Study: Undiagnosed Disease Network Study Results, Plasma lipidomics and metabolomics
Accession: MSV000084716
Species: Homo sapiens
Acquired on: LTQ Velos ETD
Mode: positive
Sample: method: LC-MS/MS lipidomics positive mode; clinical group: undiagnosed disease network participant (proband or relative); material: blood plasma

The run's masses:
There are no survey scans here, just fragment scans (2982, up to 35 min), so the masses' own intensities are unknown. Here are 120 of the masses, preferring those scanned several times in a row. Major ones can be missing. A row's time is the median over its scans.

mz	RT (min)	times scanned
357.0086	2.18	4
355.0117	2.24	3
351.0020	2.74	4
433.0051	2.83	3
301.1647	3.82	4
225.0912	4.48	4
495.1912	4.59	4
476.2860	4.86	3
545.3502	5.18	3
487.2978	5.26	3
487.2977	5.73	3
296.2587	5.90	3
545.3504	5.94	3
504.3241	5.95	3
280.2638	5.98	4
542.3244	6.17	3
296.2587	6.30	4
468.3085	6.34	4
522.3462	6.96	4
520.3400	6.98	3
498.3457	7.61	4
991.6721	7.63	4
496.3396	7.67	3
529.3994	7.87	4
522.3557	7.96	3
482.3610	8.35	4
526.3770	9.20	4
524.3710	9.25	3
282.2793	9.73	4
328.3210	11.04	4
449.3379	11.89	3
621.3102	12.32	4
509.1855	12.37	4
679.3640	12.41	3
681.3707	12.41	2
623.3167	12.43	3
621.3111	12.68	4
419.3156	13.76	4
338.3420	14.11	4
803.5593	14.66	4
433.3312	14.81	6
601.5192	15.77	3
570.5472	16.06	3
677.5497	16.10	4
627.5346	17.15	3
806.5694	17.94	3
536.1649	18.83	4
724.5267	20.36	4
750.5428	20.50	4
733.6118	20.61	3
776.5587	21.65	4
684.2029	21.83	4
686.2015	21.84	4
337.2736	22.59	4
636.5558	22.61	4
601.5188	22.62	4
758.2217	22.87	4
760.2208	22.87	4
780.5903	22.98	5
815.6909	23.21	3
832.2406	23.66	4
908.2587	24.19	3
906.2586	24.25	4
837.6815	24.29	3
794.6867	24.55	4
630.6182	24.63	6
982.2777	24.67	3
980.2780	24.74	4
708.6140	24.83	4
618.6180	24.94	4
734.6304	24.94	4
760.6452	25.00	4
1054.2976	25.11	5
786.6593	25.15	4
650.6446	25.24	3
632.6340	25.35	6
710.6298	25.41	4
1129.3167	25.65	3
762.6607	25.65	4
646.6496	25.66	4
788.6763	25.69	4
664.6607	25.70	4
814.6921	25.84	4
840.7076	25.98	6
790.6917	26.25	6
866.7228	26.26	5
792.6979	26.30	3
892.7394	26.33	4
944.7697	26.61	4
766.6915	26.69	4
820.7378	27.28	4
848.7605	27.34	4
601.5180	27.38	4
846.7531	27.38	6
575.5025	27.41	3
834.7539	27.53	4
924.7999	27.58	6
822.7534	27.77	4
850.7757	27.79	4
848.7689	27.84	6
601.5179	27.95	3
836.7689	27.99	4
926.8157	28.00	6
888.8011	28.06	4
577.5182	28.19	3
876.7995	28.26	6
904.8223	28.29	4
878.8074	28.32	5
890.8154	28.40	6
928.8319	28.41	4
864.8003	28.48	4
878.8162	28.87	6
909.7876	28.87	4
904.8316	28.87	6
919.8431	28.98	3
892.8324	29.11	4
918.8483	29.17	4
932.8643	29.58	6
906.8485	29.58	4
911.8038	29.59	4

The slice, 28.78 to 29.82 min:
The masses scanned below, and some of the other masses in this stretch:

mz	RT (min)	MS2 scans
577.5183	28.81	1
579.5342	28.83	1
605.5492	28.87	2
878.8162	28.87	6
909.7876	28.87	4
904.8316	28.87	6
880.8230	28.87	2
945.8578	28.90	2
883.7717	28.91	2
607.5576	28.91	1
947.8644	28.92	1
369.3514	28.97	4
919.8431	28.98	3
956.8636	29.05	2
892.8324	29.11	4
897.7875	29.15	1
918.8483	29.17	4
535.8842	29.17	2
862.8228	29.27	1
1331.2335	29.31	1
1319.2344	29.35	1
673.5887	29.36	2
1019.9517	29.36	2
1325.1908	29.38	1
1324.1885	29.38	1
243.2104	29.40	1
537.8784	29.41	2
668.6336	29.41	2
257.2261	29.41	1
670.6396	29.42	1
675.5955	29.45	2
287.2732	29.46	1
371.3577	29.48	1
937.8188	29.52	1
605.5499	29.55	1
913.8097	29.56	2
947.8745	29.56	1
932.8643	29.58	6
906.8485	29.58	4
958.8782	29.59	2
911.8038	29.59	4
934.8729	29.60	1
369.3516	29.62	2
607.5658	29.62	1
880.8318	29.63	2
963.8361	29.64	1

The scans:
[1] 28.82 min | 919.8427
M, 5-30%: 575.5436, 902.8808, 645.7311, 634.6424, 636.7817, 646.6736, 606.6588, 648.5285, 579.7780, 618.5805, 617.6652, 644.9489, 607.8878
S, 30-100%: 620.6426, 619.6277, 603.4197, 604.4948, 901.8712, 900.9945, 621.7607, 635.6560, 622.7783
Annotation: Best ion formula, uncertain: C57H111N2O6+. This ion alone may not settle the call.

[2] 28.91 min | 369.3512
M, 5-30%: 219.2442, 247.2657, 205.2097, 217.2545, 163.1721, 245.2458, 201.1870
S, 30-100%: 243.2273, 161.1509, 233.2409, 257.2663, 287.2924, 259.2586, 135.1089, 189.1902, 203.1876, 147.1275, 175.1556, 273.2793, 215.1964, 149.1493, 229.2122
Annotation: Ion formula C27H45+; adduct and structure open. A better scan would help confirm this. Much of the strong signal is not assigned to this ion.

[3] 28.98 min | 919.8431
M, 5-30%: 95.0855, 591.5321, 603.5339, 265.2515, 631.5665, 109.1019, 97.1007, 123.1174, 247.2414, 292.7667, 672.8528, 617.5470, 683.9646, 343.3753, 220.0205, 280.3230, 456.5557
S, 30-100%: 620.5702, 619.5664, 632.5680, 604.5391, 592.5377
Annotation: Best ion formula, uncertain: C57H111N2O6+. This ion alone may not settle the call. Confidence 0.90.
Peaks:
- 631.5665 C41H75O4+
- 619.5664 C40H75O4+
- 617.5470 C35H73N2O6+
- 265.2515 C18H33O+
- 247.2414 C18H31+
- 123.1174 C9H15+
- 109.1019 C8H13+
- 97.1007 C7H13+
- 95.0855 C7H11+

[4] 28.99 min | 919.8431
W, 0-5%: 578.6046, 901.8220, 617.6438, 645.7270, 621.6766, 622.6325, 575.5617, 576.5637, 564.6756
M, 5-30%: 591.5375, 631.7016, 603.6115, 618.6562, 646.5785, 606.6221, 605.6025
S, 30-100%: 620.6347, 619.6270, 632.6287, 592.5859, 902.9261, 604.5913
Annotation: Best ion formula, uncertain: C57H111N2O6+. This ion alone may not settle the call. Confidence 0.82.
Peaks:
- 646.5785 C41H76NO4+
- 620.6347 C41H82NO2+
- 618.6562 C42H84NO+
- 591.5375 C38H71O4+

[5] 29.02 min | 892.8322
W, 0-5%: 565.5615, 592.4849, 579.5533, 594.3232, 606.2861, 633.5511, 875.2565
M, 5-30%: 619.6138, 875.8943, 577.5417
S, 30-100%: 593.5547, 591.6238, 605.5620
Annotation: Best ion formula, uncertain: C56H110NO6+.

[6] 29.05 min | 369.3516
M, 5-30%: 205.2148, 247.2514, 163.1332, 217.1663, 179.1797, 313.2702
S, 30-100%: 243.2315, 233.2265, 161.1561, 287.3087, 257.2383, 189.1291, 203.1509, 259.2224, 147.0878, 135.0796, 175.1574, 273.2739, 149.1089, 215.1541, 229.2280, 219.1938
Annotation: Ion formula C27H45+; adduct and structure open. A better scan would help confirm this. Much of the strong signal is not assigned to this ion.

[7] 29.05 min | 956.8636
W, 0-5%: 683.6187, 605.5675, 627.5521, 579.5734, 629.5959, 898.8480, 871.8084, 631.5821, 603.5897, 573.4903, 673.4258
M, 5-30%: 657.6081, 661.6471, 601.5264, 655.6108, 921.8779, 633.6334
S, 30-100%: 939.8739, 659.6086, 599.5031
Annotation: Ion formula C61H114NO6+; adduct and structure open. Confidence 0.92. Likely class: Glycerolipids.
Peaks:
- 683.6187 C42H83O6+
- 661.6471 C44H85O3+
- 657.6081 C43H79NO3+•
- 633.6334 C46H81+
- 599.5031 C39H67O4+

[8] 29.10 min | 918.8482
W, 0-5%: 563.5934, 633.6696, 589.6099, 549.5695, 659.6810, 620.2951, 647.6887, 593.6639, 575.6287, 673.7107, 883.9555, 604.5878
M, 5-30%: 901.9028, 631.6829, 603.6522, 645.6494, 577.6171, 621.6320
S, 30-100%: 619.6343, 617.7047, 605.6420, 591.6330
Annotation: Best ion formula, uncertain: C58H112NO6+.

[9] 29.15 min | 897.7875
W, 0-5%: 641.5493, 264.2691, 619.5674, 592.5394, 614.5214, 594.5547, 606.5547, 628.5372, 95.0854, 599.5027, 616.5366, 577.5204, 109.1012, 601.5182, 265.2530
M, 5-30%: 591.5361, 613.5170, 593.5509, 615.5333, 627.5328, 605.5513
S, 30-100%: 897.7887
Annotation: C56H106NaO6+; most likely C56H106O6 as [M+Na]+. No structure assigned. Confidence 0.82. Likely class: Glycerolipids.
Peaks:
- 897.7887 precursor
- 641.5493 C40H74NaO4+
- 627.5328 C39H72NaO4+
- 619.5674 C40H75O4+
- 613.5170 C38H70NaO4+
- 599.5027 C37H68NaO4+
- 591.5361 C38H71O4+
- 577.5204 C37H69O4+
- 265.2530 C18H33O+
- 109.1012 C8H13+
- 95.0854 C7H11+

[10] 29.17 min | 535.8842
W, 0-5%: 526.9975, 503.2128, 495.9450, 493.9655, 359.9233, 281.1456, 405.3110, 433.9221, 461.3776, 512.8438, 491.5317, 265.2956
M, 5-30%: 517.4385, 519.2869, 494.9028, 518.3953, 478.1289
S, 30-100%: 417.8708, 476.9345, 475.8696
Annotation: Reads as inorganic or metal-containing ion. Confidence 0.65.

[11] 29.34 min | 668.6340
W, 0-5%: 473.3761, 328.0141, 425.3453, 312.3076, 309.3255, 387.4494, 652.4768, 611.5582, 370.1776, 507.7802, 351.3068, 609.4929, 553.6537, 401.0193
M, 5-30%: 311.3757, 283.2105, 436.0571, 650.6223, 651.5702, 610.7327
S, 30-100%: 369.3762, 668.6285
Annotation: Ion formula C45H82NO2+; adduct and structure open. A better scan would help confirm this.

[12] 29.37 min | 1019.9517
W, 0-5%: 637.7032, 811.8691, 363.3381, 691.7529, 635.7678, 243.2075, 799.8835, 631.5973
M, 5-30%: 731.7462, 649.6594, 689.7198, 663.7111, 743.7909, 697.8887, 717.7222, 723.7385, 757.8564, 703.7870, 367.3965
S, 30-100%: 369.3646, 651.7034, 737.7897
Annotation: C72H123O2+; most likely C72H122O2 as [M+H]+. No structure assigned. A better scan would help confirm this. Confidence 0.71.
Structure candidates for C72H122O2 [M+H]+, most likely first:
- CC(C)CCCC(C)C1CCC2C3CC=C4CC(CCCCCCCCC=CCCCCCCCC(=O)OC5CCC6(C)C(=CCC7C6CCC6(C)C(C(C)CCCC(C)C)CCC76)C5)CCC4(C)C3CCC12C 25%
- something else 75%
Peaks:
- 757.8564 C54H109+
- 737.7897 C53H101+
- 731.7462 C53H95+
- 723.7385 C51H95O+
- 689.7198 C47H93O2+
- 651.7034 C44H91O2+

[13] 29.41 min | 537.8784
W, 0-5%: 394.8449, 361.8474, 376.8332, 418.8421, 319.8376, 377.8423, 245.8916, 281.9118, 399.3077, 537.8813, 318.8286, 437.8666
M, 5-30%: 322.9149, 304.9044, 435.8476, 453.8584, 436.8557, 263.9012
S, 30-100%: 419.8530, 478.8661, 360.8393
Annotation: Reads as inorganic or metal-containing ion. Confidence 0.80.

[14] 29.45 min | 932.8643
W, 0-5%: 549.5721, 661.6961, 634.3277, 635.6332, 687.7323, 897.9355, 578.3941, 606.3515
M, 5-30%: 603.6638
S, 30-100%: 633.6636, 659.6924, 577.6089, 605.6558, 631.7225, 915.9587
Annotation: Best ion formula, uncertain: C59H114NO6+.

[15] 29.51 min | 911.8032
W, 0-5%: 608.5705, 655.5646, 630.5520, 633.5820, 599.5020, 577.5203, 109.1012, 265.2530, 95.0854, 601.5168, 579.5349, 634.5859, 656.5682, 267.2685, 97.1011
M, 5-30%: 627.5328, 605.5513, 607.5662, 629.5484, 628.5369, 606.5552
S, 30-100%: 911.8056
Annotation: C57H108NaO6+; most likely C57H108O6 as [M+Na]+. No structure assigned. Confidence 0.87. Likely class: Glycerolipids.
Peaks:
- 911.8056 precursor
- 655.5646 C41H76NaO4+
- 627.5328 C39H72NaO4+
- 599.5020 C37H68NaO4+
- 577.5203 C37H69O4+
- 267.2685 C18H35O+
- 265.2530 C18H33O+
- 109.1012 C8H13+
- 97.1011 C7H13+
- 95.0854 C7H11+

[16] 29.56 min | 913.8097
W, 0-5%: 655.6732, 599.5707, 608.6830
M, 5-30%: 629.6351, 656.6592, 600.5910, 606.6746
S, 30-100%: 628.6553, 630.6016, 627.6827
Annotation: Best ion formula, uncertain: C57H108NaO6+. What was isolated is the M+2 isotope of that ion.

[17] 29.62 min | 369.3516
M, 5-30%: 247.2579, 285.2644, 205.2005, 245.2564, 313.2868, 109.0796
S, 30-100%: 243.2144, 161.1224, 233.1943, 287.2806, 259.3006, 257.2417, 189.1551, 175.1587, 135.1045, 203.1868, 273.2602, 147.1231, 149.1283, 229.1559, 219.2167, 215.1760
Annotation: Ion formula C27H45+; adduct and structure open. A better scan would help confirm this. Much of the strong signal is not assigned to this ion.

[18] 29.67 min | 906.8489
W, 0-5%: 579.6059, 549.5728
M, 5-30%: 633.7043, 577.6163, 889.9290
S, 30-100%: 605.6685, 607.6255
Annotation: Elutes with scan 15, and the two masses fit one molecule, C57H108O6, as [M+Na]+ there and [M+NH4]+ here. That would make the ion C57H112NO6+.

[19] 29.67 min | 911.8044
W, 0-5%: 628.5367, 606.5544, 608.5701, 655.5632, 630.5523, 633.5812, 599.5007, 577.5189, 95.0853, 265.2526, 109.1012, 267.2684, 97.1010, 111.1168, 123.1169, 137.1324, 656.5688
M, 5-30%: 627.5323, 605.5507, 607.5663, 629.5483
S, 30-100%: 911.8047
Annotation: C57H108NaO6+; most likely C57H108O6 as [M+Na]+. No structure assigned. Confidence 0.87. Likely class: Glycerolipids.
Peaks:
- 911.8047 precursor
- 655.5632 C41H76NaO4+
- 627.5323 C39H72NaO4+
- 599.5007 C37H68NaO4+
- 267.2684 C18H35O+
- 265.2526 C18H33O+
- 109.1012 C8H13+
- 97.1010 C7H13+
- 95.0853 C7H11+

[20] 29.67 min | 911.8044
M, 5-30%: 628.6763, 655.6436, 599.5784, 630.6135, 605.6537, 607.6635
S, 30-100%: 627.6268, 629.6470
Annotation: C57H108NaO6+; most likely C57H108O6 as [M+Na]+. No structure assigned. Confidence 0.81. Likely class: Glycerolipids. A better scan would help confirm this.
Peaks:
- 627.6268 C40H83O4+
- 599.5784 C41H75O2+

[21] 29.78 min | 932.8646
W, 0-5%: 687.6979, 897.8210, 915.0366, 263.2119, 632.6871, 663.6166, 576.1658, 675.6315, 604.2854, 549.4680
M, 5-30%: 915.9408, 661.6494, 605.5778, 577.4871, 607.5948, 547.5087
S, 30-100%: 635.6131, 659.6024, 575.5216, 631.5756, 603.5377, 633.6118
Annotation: Ion formula C59H114NO6+; adduct and structure open.

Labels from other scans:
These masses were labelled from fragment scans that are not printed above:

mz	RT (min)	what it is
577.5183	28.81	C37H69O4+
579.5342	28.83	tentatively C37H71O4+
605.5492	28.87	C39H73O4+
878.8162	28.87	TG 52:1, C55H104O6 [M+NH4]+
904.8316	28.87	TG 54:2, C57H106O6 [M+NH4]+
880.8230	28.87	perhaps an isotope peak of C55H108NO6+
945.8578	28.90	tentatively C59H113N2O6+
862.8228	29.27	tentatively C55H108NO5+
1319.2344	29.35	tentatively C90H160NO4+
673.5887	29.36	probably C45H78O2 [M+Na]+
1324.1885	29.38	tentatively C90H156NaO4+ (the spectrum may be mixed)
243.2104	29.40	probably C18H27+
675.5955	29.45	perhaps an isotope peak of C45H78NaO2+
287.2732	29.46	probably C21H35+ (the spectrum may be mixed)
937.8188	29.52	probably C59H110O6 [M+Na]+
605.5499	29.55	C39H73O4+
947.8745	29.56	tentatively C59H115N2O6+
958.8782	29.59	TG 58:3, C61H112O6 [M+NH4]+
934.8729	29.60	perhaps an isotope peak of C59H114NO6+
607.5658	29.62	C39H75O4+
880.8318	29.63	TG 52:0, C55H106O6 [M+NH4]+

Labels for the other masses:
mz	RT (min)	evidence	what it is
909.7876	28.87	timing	probably [M+Na]+ of the molecule that gives 904.8316 (TG 54:2)
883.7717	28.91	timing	probably [M+Na]+ of the molecule that gives 878.8162 (TG 52:1)
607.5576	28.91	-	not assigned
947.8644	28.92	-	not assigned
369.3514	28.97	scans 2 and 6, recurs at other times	probably C27H45+ (the spectrum may be mixed) (perhaps background, or a peak's tail)
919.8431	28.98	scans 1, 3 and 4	tentatively C57H111N2O6+
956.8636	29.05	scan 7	C61H114NO6+
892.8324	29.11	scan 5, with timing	probably [M+NH4]+ of the molecule that gives 897.7875 (C56H106O6)
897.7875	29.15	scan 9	probably C56H106O6 [M+Na]+
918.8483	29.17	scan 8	tentatively C58H112NO6+
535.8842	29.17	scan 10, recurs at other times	probably an inorganic or metal-containing ion (perhaps background, or a peak's tail)
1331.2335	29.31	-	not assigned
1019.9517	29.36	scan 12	probably C72H122O2 [M+H]+
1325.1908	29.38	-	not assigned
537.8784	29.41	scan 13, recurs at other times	probably an inorganic or metal-containing ion (perhaps background, or a peak's tail)
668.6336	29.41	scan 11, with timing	probably [M+NH4]+ of the molecule that gives 673.5887 (C45H78O2)
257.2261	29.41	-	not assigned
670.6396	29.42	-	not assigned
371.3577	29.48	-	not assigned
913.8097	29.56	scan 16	perhaps an isotope peak of C57H108NaO6+
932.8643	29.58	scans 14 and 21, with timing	probably [M+NH4]+ of the molecule that gives 937.8188 (C59H110O6)
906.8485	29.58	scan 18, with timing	probably [M+NH4]+ of the molecule that gives 911.8038 (C57H108O6)
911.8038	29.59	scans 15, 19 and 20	probably C57H108O6 [M+Na]+
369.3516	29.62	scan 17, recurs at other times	probably C27H45+ (the spectrum may be mixed) (perhaps background, or a peak's tail)
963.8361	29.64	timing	probably [M+Na]+ of the molecule that gives 958.8782 (TG 58:3)

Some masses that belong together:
- At 28.87 min, 2 masses probably come from one molecule, TG 52:1 (C55H104O6): 878.8162 [M+NH4]+ and 883.7717 [M+Na]+.
- At 28.87 min, 2 masses probably come from one molecule, TG 54:2 (C57H106O6): 904.8316 [M+NH4]+ and 909.7876 [M+Na]+.
- At 29.15 min, 2 masses probably come from one molecule, C56H106O6: 897.7875 [M+Na]+ and 892.8324 [M+NH4]+.
- At 29.36 min, 2 masses probably come from one molecule, C45H78O2: 673.5887 [M+Na]+ and 668.6336 [M+NH4]+.
- At 29.52 min, 2 masses probably come from one molecule, C59H110O6: 937.8188 [M+Na]+ and 932.8643 [M+NH4]+.
- At 29.59 min, 2 masses probably come from one molecule, TG 58:3 (C61H112O6): 958.8782 [M+NH4]+ and 963.8361 [M+Na]+.
- At 29.59 min, 2 masses probably come from one molecule, C57H108O6: 911.8038 [M+Na]+ and 906.8485 [M+NH4]+.